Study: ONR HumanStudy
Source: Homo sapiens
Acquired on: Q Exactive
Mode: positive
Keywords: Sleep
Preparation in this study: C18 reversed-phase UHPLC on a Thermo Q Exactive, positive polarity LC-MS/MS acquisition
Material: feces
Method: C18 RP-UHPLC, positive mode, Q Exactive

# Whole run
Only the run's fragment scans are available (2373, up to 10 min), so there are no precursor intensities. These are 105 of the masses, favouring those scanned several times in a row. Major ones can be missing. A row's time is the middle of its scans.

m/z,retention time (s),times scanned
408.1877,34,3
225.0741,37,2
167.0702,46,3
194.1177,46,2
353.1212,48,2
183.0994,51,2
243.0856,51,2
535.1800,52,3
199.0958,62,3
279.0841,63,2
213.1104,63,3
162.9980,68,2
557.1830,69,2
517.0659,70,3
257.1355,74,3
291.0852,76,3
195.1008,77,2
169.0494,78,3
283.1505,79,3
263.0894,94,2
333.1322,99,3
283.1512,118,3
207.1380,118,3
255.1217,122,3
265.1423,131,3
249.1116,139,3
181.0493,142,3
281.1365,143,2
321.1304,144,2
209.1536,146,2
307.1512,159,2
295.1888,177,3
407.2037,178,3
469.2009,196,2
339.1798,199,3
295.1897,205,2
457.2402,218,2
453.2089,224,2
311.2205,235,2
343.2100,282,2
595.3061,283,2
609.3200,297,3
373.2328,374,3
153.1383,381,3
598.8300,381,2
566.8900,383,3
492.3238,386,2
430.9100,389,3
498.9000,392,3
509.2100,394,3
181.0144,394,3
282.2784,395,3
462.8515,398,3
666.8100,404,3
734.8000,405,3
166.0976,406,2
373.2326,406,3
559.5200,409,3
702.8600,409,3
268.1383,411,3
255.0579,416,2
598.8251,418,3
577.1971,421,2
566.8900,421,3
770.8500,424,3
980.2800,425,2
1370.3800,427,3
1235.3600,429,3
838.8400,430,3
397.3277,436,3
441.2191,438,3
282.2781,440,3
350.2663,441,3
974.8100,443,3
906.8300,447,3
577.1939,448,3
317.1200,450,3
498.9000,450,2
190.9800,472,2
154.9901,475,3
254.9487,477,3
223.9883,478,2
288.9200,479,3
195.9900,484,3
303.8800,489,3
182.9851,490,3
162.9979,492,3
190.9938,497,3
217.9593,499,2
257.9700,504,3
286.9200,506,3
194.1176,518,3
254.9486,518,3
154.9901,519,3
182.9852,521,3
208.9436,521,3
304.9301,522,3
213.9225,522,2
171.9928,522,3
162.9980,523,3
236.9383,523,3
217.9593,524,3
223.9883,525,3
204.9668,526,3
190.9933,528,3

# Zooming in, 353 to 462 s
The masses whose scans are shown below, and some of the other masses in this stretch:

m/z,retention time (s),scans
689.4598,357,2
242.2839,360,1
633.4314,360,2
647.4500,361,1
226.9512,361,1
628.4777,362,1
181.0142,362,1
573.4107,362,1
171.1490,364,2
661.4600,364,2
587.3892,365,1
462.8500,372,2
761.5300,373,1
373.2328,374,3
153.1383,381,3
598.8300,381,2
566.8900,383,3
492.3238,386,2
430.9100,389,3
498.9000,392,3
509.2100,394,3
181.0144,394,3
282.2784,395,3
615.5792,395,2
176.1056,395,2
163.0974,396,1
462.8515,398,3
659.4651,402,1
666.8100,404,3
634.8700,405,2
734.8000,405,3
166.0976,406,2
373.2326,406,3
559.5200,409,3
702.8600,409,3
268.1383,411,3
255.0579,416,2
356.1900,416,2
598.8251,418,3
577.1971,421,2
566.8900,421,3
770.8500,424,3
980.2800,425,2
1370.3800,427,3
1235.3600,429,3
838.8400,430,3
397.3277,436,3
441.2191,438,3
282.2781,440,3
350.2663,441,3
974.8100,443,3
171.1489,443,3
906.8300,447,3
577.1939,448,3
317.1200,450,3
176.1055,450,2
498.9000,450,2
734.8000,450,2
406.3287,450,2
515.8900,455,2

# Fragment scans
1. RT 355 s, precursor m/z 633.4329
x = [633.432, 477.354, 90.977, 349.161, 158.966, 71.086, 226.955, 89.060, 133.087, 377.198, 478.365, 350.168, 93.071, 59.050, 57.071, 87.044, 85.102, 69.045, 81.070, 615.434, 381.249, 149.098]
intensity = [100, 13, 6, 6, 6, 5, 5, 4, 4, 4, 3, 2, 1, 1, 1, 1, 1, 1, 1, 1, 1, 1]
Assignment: Best ion formula, uncertain: C35H62NaO8+. Another ion of the same compound would help confirm this.
Peak assignments:
- 633.432: C35H62NaO8+ (precursor)
- 381.249: C18H37O8+
- 349.161: C17H26NaO6+
- 93.071: C7H9+
- 87.044: C4H7O2+
- 85.102: C6H13+
- 81.070: C6H9+
- 71.086: C5H11+
- 59.050: C3H7O+
- 57.071: C4H9+

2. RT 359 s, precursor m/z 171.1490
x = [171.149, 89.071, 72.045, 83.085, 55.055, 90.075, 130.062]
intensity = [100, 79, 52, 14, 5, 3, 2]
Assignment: C9H19N2O+; most likely C9H18N2O as [M+H]+. No structure assigned.
Peak assignments:
- 171.149: C9H19N2O+ (precursor)
- 89.071: C3H9N2O+ (loss of C6H10)
- 83.085: C6H11+ (loss of C3H8N2O)
- 72.045: C3H6NO+ (loss of C6H13N)
- 55.055: C4H7+ (loss of C5H12N2O)
Ranked candidates for C9H18N2O [M+H]+:
- 3-Cyclohexyl-1,1-dimethylurea, CN(C)C(=O)NC1CCCCC1 0.28
- not listed 0.72

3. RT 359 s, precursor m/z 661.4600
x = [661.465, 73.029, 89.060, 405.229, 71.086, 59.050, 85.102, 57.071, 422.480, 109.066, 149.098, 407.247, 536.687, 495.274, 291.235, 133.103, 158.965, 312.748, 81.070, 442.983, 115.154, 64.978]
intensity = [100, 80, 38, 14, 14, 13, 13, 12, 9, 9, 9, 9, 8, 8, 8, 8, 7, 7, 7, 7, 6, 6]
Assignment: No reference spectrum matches. Formula: undetermined. Fragments with one fitting formula: 109.066 C7H9O+, 89.060 C4H9O2+, 85.102 C6H13+, 81.070 C6H9+, 73.029 C3H5O2+, 71.086 C5H11+, 59.050 C3H7O+, 57.071 C4H9+. Commonly read as 89.060 (polyethylene glycol unit), though other structures fit.

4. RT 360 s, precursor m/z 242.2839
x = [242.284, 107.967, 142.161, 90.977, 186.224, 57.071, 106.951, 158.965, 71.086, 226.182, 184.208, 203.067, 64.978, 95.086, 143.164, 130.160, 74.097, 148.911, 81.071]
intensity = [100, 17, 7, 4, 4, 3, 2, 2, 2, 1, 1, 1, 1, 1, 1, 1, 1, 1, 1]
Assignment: The ion is C16H36N+.

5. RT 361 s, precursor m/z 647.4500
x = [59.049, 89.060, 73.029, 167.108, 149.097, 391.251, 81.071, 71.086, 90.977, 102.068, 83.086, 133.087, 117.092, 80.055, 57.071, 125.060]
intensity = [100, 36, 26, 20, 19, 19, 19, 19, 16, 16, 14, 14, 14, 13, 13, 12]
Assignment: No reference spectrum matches. Tentative formulas, best first: C38H63O8+ 0.32. Fragments with one fitting formula: 89.060 C4H9O2+, 83.086 C6H11+, 81.071 C6H9+, 73.029 C3H5O2+, 71.086 C5H11+, 59.049 C3H7O+, 57.071 C4H9+. Commonly read as 89.060 (polyethylene glycol unit), though other structures fit.

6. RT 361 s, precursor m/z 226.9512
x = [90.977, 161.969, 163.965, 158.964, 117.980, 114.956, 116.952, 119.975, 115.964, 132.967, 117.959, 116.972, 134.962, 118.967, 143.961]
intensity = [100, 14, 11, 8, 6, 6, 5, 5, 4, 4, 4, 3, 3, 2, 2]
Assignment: Reads as salt cluster ion.

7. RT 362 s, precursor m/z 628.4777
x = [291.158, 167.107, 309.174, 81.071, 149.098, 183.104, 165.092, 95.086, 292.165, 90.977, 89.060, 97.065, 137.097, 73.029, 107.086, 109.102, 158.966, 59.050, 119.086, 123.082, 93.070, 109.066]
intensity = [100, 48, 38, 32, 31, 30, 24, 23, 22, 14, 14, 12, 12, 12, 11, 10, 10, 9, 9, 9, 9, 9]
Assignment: The ion is C35H66NO8+. Likely class: Fatty Acyls.
Peak assignments:
- 291.158: C17H23O4+
- 167.107: C10H15O2+
- 165.092: C10H13O2+
- 137.097: C9H13O+
- 119.086: C9H11+
- 109.102: C8H13+
- 109.066: C7H9O+
- 107.086: C8H11+
- 97.065: C6H9O+
- 95.086: C7H11+
- 93.070: C7H9+
- 81.071: C6H9+
- 73.029: C3H5O2+
- 59.050: C3H7O+

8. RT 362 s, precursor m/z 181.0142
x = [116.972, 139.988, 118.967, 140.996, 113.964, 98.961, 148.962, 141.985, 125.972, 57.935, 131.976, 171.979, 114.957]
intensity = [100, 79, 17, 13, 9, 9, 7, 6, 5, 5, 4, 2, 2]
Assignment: Reads as inorganic or metal-containing ion.

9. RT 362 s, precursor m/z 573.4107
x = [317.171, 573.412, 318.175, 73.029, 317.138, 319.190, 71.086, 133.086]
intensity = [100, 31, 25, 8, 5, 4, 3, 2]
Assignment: C33H58NaO6+; most likely C33H58O6 as [M+Na]+. No structure assigned.
Peak assignments:
- 573.412: C33H58NaO6+ (precursor)
- 317.171: C17H26NaO4+
- 317.138: C16H22NaO5+
- 73.029: C3H5O2+

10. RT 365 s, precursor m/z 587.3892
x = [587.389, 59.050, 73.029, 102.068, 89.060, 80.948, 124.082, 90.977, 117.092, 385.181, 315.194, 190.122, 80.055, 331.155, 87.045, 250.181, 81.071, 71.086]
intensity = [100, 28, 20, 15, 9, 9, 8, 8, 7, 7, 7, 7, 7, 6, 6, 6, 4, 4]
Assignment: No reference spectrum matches. Formula: undetermined. Fragments with one fitting formula: 117.092 C6H13O2+, 89.060 C4H9O2+, 87.045 C4H7O2+, 81.071 C6H9+, 73.029 C3H5O2+, 71.086 C5H11+, 59.050 C3H7O+. Commonly read as 89.060 (polyethylene glycol unit), though other structures fit.

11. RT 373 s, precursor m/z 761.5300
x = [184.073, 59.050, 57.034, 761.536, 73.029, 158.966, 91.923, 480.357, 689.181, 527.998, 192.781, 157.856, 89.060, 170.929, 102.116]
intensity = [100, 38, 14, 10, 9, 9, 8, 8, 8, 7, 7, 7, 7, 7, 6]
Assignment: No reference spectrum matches. Formula: undetermined. Fragments with one fitting formula: 89.060 C4H9O2+, 73.029 C3H5O2+, 59.050 C3H7O+, 57.034 C3H5O+.

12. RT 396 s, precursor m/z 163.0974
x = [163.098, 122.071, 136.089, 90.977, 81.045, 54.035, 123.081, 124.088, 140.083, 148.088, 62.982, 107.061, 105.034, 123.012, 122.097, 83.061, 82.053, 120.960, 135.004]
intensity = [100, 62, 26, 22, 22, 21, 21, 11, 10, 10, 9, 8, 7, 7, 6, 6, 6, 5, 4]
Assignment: The ion is C8H11N4+. This scan alone may not settle the call.
Peak assignments:
- 163.098: C8H11N4+ (precursor)
- 124.088: C6H10N3+ (loss of C2HN)
- 122.071: C6H8N3+ (loss of C2H3N)
- 107.061: C6H7N2+ (loss of C2H4N2)
- 83.061: C4H7N2+ (loss of C4H4N2)
- 81.045: C4H5N2+ (loss of C4H6N2)
- 54.035: C3H4N+ (loss of C5H7N3)

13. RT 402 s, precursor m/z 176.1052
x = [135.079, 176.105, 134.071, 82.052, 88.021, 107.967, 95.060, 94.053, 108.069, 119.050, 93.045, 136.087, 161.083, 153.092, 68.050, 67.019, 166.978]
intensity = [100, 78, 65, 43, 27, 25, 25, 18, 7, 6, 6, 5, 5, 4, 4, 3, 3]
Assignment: The ion is C9H15NNaO+. Another ion of the same compound would help confirm this.

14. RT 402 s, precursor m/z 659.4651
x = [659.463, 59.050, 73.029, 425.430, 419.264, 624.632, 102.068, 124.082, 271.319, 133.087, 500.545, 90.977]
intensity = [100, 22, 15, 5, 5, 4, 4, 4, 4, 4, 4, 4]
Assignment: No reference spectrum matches. Formula: undetermined. Fragments with one fitting formula: 73.029 C3H5O2+, 59.050 C3H7O+.

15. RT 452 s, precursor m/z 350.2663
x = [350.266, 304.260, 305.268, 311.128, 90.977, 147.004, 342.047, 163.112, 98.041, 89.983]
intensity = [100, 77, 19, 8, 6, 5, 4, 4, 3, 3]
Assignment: The ion is C19H37NNaO3+. Another ion of the same compound would help confirm this.
Peak assignments:
- 350.266: C19H37NNaO3+ (precursor)
- 304.260: C18H35NNaO+ (loss of CH2O2)
- 163.112: C11H15O+

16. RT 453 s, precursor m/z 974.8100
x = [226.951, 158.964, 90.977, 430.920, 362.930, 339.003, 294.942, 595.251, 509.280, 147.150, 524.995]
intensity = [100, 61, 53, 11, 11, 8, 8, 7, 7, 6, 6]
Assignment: Reads as salt cluster ion.

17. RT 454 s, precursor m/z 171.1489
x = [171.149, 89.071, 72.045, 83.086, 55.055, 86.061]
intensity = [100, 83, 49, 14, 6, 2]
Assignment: C9H19N2O+; most likely C9H18N2O as [M+H]+. No structure assigned.
Peak assignments:
- 171.149: C9H19N2O+ (precursor)
- 89.071: C3H9N2O+ (loss of C6H10)
- 83.086: C6H11+ (loss of C3H8N2O)
- 72.045: C3H6NO+ (loss of C6H13N)
- 55.055: C4H7+ (loss of C5H12N2O)
Ranked candidates for C9H18N2O [M+H]+:
- 3-Cyclohexyl-1,1-dimethylurea, CN(C)C(=O)NC1CCCCC1 0.28
- not listed 0.72

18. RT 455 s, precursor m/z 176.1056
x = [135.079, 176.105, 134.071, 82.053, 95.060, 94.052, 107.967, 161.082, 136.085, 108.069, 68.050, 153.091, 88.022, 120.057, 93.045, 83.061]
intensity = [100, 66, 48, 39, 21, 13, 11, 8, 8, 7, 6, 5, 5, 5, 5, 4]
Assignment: Best ion formula, uncertain: C11H14NO+. This scan alone may not settle the call.
Peak assignments:
- 176.105: C11H14NO+ (precursor)
- 68.050: C4H6N+ (loss of C7H8O)

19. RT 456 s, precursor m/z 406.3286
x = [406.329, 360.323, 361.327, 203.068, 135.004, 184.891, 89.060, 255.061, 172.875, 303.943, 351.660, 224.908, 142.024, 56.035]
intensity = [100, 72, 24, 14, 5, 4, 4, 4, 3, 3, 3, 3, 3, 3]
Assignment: Best ion formula, uncertain: C23H45NNaO3+. Another ion of the same compound would help confirm this.
Peak assignments:
- 406.329: C23H45NNaO3+ (precursor)
- 360.323: C22H43NNaO+ (loss of CH2O2)

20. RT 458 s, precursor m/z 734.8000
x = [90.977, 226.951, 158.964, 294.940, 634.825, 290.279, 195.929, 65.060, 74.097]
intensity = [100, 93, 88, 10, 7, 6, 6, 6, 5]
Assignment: Likely salt cluster ion: C8H4O10Cl2F12Na6K+.

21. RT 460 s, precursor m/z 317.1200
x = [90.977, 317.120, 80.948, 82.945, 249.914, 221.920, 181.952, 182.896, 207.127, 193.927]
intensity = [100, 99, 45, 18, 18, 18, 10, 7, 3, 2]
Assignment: Best ion formula, uncertain: C12H22NaO8+. Another ion of the same compound would help confirm this. Much of the strong signal is not assigned to this ion.

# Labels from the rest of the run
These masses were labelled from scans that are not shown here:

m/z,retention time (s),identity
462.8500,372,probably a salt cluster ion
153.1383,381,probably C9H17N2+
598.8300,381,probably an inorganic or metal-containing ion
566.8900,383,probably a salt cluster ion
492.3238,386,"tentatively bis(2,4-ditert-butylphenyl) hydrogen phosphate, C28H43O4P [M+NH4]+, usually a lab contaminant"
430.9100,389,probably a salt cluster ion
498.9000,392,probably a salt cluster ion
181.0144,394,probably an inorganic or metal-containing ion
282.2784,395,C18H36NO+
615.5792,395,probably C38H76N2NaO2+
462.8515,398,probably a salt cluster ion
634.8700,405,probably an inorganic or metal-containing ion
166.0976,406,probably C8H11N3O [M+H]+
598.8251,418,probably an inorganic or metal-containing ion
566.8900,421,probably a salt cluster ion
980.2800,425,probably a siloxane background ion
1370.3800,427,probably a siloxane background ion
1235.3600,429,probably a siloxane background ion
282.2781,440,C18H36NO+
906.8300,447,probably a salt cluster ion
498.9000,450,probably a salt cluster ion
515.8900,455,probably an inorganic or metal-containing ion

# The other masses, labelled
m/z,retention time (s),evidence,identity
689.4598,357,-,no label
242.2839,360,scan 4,probably C16H36N+
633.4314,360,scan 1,tentatively C35H62NaO8+
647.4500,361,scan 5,no label
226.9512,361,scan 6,probably a salt cluster ion
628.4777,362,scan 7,C35H66NO8+
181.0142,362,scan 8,probably an inorganic or metal-containing ion
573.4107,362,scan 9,probably C33H58O6 [M+Na]+
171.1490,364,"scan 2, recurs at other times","probably C9H18N2O [M+H]+ (perhaps background, or a peak's tail)"
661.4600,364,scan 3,no label
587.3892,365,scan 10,no label
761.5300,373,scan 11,no label
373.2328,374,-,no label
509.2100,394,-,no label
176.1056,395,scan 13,probably C9H15NNaO+
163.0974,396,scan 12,probably C8H11N4+
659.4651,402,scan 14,no label
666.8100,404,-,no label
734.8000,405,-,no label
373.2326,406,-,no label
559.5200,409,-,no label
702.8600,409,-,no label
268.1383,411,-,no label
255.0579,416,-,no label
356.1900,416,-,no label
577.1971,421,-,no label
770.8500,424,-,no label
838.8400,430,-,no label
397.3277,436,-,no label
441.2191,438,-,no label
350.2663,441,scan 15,probably C19H37NNaO3+
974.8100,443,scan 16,probably a salt cluster ion
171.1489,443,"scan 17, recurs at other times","probably C9H18N2O [M+H]+ (perhaps background, or a peak's tail)"
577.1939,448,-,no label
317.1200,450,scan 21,tentatively C12H22NaO8+ (the spectrum may be mixed)
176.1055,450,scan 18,tentatively C11H14NO+
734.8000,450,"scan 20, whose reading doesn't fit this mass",no label
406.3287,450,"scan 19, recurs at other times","tentatively C23H45NNaO3+ (perhaps background, or a peak's tail)"